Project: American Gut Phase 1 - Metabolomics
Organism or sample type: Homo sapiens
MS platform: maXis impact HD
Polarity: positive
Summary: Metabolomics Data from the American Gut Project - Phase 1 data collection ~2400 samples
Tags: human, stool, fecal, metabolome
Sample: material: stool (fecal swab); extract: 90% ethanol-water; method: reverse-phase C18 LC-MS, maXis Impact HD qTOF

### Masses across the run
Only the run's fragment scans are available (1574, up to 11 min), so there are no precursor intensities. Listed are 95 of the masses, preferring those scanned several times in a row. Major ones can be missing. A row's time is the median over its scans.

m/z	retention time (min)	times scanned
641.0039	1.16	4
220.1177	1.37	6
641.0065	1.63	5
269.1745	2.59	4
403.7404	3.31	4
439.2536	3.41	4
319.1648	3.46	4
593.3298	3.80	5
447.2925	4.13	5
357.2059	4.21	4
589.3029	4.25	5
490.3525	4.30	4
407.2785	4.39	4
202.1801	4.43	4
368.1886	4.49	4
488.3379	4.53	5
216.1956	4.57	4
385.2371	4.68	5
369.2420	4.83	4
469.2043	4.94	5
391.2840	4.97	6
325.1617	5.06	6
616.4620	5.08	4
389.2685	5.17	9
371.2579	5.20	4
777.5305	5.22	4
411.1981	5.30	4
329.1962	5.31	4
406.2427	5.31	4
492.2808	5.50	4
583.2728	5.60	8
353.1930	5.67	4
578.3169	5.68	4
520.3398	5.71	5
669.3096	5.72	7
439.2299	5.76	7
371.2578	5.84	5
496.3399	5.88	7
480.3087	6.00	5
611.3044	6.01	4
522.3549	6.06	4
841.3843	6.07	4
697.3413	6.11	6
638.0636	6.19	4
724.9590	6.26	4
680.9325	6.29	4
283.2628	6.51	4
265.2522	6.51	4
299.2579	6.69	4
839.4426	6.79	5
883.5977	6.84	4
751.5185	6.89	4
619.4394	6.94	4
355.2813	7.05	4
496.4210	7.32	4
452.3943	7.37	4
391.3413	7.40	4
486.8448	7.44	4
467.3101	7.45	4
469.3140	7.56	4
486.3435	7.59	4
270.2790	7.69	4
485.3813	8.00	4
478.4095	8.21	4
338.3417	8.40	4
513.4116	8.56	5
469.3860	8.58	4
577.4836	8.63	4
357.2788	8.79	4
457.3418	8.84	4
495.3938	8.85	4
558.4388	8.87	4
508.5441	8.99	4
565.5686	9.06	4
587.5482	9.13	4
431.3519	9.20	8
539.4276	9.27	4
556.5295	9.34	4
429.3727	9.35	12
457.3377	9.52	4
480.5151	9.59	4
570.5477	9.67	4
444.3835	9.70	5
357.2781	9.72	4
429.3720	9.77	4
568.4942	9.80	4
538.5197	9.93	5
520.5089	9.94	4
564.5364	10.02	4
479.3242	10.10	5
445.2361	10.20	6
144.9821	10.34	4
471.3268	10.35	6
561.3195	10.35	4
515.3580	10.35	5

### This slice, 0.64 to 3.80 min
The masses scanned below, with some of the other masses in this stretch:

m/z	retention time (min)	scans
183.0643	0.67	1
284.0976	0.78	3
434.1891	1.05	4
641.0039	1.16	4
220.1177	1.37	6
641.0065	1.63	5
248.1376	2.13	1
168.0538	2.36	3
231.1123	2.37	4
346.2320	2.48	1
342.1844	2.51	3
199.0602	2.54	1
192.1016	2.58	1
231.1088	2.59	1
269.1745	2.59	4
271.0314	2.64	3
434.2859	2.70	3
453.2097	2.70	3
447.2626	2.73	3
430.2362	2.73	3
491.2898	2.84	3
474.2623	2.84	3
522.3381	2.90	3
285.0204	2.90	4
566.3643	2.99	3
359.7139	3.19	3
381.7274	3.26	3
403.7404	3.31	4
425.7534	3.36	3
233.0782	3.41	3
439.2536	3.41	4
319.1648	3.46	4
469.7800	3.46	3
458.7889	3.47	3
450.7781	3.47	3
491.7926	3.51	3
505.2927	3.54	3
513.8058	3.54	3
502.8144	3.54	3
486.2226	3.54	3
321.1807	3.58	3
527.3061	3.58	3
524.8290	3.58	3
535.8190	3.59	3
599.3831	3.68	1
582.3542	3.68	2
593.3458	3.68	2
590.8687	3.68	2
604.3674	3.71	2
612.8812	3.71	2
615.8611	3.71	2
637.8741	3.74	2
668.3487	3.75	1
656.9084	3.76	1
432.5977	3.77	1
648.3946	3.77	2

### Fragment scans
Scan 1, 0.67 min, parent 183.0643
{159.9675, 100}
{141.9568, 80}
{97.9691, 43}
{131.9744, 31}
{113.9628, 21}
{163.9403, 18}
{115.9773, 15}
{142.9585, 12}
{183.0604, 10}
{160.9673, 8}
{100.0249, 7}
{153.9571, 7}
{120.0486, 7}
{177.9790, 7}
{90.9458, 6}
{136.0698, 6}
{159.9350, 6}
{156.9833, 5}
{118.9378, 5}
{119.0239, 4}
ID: Reads as inorganic or metal-containing ion. Confidence 0.80.

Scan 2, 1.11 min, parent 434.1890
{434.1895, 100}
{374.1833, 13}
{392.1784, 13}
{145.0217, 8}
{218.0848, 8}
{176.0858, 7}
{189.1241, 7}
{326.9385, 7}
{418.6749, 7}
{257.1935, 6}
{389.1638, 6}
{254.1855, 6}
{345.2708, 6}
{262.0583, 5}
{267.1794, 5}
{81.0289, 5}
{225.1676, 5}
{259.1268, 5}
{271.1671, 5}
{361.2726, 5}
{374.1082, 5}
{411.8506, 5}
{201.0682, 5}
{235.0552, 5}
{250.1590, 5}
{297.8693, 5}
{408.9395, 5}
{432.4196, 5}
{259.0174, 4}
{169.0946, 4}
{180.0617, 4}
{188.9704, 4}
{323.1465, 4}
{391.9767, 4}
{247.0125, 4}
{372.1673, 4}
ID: Tentative composition C25H28N3O2S+. This scan alone may not settle the call.

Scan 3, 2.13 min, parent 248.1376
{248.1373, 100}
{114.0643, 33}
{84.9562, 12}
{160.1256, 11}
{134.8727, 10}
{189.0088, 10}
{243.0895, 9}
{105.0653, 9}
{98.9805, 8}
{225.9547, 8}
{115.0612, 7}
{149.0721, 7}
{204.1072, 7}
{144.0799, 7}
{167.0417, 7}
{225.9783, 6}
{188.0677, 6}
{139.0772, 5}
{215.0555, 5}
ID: Low-mass fragments fit 144.0799 C10H10N+, 105.0653 C3H9N2O2+.

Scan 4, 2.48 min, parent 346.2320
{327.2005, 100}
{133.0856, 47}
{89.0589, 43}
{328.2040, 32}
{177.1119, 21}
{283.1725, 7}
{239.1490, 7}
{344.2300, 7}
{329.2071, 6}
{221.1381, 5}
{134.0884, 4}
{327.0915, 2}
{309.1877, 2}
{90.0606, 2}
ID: Low-mass fragments fit 133.0856 C6H13O3+, 89.0589 C4H9O2+.

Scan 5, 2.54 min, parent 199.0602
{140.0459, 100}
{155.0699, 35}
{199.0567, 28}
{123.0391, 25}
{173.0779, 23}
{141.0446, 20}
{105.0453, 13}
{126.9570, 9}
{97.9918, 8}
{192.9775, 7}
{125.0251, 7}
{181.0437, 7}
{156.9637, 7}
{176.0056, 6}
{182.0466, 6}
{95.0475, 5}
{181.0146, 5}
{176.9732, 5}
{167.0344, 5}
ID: Ion C9H11O5+, likely [M+H]+ of C9H10O5; structure open. Confidence 0.87.
Annotated peaks:
  m/z 140.0459 C7H8O3+•
  m/z 155.0699 C8H11O3+ (loss of CO2)
Structure candidates for C9H10O5 [M+H]+, most likely first:
  Syringic acid, COc1cc(C(=O)O)cc(OC)c1O 0.07
  3-Hydroxy-4,5-dimethoxybenzoic acid, COc1cc(C(=O)O)cc(O)c1OC 0.06
  not listed 0.87

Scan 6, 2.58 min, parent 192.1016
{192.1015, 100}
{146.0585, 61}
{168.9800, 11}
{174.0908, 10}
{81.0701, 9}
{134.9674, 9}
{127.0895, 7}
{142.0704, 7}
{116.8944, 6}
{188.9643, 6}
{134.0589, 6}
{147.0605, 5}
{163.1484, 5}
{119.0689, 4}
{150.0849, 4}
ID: Ion formula C11H14NO2+; adduct and structure open. Confidence 0.98.
Annotated peaks:
  m/z 81.0701 C6H9+
  m/z 134.0589 C8H8NO+ (loss of C3H6O)
  m/z 146.0585 C9H8NO+ (loss of C2H6O)
  m/z 174.0908 C11H12NO+ (loss of H2O)
  m/z 192.1015 precursor

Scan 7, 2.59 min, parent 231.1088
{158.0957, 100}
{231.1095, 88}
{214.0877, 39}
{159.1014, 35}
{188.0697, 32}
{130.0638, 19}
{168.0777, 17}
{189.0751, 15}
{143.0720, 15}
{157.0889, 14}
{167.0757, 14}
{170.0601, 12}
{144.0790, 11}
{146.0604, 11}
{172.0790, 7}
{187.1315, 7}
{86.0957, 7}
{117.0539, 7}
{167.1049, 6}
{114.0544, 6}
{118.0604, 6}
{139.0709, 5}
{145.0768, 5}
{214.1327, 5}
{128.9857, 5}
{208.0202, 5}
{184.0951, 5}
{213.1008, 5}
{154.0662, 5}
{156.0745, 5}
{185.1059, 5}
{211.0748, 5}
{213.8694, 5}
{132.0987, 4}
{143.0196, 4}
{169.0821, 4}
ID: Tentative composition C11H16N2NaO2+. This scan alone may not settle the call. Confidence 0.56.
Annotated peaks:
  m/z 86.0957 C5H12N+
  m/z 114.0544 C5H8NO2+
  m/z 130.0638 C9H8N+
  m/z 143.0720 C10H9N+•
  m/z 158.0957 C11H12N+
  m/z 167.1049 C10H15O2+ (loss of CHN2Na)
  m/z 168.0777 C10H11NNa+ (loss of CH5NO2)
  m/z 231.1095 precursor

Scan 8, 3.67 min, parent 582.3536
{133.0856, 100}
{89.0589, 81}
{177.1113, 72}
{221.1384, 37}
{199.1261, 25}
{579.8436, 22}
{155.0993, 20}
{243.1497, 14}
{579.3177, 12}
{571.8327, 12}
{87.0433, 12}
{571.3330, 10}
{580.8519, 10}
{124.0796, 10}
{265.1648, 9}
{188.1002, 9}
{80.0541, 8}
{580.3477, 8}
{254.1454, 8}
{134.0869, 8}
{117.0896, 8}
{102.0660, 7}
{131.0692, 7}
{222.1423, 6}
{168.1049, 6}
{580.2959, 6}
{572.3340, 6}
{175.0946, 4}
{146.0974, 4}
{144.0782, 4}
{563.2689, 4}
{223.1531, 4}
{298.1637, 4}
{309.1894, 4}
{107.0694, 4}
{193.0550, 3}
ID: Low-mass fragments fit 133.0856 C6H13O3+, 89.0589 C4H9O2+, 87.0433 C4H7O2+.

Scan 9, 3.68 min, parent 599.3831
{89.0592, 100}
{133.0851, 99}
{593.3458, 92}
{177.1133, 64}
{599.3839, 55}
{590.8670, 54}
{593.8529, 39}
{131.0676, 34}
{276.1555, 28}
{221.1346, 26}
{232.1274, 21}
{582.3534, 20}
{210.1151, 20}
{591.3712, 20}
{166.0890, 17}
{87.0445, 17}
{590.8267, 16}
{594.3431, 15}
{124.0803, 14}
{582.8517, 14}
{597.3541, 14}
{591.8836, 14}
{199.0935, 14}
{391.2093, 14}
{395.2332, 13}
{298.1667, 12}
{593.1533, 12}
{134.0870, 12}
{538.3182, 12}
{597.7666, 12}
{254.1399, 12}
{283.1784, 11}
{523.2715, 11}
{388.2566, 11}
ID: Losses from the precursor: NH3 to 582.3534. Low-mass fragments fit 89.0592 C4H9O2+, 87.0445 C4H7O2+.

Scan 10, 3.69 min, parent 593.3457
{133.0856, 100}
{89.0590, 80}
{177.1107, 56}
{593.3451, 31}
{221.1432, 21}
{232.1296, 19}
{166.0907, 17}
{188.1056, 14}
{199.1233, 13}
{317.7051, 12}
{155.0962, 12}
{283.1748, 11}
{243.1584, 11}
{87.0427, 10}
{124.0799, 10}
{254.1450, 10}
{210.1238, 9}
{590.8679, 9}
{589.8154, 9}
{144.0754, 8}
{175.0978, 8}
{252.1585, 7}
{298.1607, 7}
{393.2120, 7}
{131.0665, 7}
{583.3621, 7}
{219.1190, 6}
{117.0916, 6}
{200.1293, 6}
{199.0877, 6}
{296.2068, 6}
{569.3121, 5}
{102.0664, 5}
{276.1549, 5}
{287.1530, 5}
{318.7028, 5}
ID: Low-mass fragments fit 144.0754 C5H10N3O2+, 133.0856 C6H13O3+, 89.0590 C4H9O2+, 87.0427 C4H7O2+.

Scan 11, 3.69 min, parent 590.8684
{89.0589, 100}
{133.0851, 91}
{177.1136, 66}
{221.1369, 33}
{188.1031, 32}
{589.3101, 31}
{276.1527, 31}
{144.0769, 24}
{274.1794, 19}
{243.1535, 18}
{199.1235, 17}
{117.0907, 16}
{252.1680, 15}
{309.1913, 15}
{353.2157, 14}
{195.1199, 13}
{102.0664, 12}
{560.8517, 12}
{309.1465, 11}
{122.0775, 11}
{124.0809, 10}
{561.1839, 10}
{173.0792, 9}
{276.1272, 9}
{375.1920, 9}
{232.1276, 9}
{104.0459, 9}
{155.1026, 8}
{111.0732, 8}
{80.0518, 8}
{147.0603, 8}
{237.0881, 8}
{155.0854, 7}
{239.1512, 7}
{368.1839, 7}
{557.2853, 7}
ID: Low-mass fragments fit 155.0854 C12H11+, 117.0907 C6H13O2+, 89.0589 C4H9O2+.

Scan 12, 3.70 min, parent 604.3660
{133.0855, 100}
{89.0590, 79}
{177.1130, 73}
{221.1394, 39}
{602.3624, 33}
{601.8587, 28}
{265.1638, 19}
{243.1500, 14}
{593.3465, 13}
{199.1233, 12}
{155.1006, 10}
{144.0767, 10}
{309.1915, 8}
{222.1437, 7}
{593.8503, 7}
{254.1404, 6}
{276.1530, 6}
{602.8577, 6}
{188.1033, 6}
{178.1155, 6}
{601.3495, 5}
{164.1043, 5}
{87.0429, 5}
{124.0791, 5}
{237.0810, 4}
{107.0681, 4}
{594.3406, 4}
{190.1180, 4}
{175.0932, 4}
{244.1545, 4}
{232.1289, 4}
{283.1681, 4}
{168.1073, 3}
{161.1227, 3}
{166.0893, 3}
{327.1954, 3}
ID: Ion formula C30H54NO11+; adduct and structure open. This scan alone may not settle the call. Confidence 0.93.
Annotated peaks:
  m/z 87.0429 C4H7O2+
  m/z 89.0590 C4H9O2+
  m/z 133.0855 C6H13O3+
  m/z 177.1130 C11H15NO+•
  m/z 221.1394 C13H19NO2+•
  m/z 265.1638 C12H25O6+

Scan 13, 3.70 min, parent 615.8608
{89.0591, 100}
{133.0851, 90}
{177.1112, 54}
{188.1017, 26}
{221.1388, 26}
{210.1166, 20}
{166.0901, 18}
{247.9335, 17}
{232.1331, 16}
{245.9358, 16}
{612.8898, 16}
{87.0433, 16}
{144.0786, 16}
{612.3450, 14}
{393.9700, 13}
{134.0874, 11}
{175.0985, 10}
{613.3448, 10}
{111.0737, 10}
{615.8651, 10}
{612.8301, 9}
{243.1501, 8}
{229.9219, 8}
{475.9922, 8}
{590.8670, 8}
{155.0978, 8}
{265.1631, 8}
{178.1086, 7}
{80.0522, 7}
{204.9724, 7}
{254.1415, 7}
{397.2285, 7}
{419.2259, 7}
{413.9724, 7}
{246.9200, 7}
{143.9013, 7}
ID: Low-mass fragments fit 89.0591 C4H9O2+, 87.0433 C4H7O2+.

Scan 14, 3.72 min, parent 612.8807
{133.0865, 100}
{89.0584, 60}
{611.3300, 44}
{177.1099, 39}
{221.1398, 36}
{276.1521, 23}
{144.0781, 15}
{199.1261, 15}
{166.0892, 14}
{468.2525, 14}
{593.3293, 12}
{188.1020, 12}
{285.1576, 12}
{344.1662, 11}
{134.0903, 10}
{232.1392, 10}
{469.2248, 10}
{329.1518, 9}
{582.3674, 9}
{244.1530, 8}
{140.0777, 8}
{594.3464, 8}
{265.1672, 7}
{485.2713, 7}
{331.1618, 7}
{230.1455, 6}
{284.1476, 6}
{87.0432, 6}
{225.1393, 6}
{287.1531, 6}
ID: Low-mass fragments fit 89.0584 C4H9O2+, 87.0432 C4H7O2+.

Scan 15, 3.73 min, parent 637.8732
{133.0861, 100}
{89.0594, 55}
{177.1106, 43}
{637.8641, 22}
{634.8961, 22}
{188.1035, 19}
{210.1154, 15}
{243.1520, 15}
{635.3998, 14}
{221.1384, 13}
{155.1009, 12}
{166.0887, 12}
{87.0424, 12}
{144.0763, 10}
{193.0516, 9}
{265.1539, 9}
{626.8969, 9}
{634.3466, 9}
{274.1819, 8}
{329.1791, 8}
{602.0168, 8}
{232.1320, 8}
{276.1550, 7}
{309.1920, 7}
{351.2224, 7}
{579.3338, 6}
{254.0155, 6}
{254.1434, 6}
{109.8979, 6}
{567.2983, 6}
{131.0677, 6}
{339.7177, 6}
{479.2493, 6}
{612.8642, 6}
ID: Low-mass fragments fit 133.0861 C6H13O3+, 89.0594 C4H9O2+.

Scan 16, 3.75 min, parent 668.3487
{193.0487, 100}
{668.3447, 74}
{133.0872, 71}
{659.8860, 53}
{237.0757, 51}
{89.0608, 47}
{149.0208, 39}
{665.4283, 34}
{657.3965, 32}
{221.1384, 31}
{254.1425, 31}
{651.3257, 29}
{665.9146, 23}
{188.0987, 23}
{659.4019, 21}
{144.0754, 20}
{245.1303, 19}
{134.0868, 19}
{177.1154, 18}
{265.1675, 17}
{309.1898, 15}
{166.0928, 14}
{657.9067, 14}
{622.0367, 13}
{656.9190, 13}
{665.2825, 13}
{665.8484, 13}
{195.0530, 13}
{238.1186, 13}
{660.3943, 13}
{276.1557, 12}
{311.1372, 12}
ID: Ion formula C30H54NO15+; adduct and structure open. This scan alone may not settle the call.

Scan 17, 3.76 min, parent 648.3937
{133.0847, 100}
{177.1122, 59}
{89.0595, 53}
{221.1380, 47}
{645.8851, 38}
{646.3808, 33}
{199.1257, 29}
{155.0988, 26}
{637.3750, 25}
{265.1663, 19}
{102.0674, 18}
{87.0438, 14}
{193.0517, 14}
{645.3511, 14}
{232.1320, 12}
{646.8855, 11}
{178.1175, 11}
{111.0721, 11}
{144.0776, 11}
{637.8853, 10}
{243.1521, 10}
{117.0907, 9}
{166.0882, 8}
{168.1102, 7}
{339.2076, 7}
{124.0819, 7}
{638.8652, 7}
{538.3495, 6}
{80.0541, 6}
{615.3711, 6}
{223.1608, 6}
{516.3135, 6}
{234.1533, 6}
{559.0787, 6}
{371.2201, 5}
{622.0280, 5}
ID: Tentative composition C32H58NO12+. This scan alone may not settle the call. Confidence 0.80.
Annotated peaks:
  m/z 87.0438 C4H7O2+
  m/z 89.0595 C4H9O2+
  m/z 117.0907 C6H13O2+
  m/z 133.0847 C6H13O3+
  m/z 177.1122 C8H17O4+
  m/z 193.0517 C13H7NO+•
  m/z 221.1380 C10H21O5+
  m/z 232.1320 C14H18NO2+
  m/z 265.1663 C15H23NO3+•
  m/z 339.2076 C26H27+
  m/z 516.3135 C26H46NO9+

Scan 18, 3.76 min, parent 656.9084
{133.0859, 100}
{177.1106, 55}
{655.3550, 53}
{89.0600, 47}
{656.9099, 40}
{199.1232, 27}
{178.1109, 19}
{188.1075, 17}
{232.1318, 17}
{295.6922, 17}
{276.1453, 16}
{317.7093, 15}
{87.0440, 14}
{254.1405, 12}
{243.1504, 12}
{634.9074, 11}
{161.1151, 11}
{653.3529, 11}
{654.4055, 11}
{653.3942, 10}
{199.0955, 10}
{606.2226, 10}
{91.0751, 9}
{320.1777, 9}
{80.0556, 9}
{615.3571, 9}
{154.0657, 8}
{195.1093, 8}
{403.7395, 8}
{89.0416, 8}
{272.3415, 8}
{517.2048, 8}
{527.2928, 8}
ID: Low-mass fragments fit 133.0859 C6H13O3+, 91.0751 C4H11O2+, 89.0600 C4H9O2+, 87.0440 C4H7O2+.

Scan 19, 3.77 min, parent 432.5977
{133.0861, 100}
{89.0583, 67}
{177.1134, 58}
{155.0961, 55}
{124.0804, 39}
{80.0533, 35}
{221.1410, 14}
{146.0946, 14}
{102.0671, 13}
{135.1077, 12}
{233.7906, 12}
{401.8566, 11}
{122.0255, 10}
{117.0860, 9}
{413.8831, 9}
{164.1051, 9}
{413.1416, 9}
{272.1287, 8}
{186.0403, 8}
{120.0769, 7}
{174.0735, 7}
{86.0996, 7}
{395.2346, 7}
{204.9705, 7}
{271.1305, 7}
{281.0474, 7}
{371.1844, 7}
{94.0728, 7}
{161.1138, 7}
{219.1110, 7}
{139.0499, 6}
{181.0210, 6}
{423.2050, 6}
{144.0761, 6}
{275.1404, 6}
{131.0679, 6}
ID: Low-mass fragments fit 133.0861 C6H13O3+, 89.0583 C4H9O2+.

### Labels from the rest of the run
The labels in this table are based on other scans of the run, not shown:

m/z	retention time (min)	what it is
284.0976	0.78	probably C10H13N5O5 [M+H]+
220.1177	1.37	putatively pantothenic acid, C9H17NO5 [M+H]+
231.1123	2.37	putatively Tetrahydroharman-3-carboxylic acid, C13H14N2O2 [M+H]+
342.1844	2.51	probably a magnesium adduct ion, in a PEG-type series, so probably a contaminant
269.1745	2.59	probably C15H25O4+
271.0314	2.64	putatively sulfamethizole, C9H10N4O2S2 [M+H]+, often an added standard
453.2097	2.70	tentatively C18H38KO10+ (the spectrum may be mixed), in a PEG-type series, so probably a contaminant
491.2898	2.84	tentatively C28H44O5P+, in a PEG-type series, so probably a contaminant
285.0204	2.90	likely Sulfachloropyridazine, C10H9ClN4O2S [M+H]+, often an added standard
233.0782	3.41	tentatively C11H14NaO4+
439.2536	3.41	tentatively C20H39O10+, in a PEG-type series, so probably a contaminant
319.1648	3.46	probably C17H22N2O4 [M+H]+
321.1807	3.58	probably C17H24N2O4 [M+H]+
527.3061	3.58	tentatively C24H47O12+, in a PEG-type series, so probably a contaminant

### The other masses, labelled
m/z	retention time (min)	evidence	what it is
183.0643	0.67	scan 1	probably an inorganic or metal-containing ion
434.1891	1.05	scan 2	tentatively C25H28N3O2S+
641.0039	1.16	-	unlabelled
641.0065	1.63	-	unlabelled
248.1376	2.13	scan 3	unlabelled
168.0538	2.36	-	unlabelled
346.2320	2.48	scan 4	unlabelled
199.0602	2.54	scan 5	probably C9H10O5 [M+H]+
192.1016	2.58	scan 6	C11H14NO2+
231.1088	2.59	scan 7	tentatively C11H16N2NaO2+
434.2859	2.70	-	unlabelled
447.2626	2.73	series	probably a PEG-type polymer or detergent, in a series with steps of C2H4O
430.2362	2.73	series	probably a PEG-type polymer or detergent, in a series with steps of C2H4O
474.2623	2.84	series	probably a PEG-type polymer or detergent, in a series with steps of C2H4O
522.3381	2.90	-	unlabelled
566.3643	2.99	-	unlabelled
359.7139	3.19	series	probably a PEG-type polymer or detergent, in a series with steps of C2H4O
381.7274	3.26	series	probably a PEG-type polymer or detergent, in a series with steps of C2H4O
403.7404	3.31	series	probably a PEG-type polymer or detergent, in a series with steps of C2H4O
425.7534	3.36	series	probably a PEG-type polymer or detergent, in a series with steps of C2H4O
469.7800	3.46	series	probably a PEG-type polymer or detergent, in a series with steps of C2H4O
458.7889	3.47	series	probably a PEG-type polymer or detergent, in a series with steps of C2H4O
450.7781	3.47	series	probably a PEG-type polymer or detergent, in a series with steps of C2H4O
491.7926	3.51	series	probably a PEG-type polymer or detergent, in a series with steps of C2H4O
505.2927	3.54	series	probably a PEG-type polymer or detergent, in a series with steps of C2H4O
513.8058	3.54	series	probably a PEG-type polymer or detergent, in a series with steps of C2H4O
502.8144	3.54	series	probably a PEG-type polymer or detergent, in a series with steps of C2H4O
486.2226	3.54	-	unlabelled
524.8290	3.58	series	probably a PEG-type polymer or detergent, in a series with steps of C2H4O
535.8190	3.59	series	probably a PEG-type polymer or detergent, in a series with steps of C2H4O
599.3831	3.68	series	probably a PEG-type polymer or detergent, in a series with steps of C2H4O
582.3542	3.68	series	probably a PEG-type polymer or detergent, in a series with steps of C2H4O
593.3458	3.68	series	probably a PEG-type polymer or detergent, in a series with steps of C2H4O
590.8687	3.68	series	probably a PEG-type polymer or detergent, in a series with steps of C2H4O
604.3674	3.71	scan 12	probably C30H54NO11+, in a PEG-type series, so probably a contaminant
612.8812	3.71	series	probably a PEG-type polymer or detergent, in a series with steps of C2H4O
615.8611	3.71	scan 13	unlabelled
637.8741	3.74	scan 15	unlabelled
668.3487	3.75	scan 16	probably C30H54NO15+
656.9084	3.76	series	probably a PEG-type polymer or detergent, in a series with steps of C2H4O
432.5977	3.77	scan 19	unlabelled
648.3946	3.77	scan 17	tentatively C32H58NO12+, in a PEG-type series, so probably a contaminant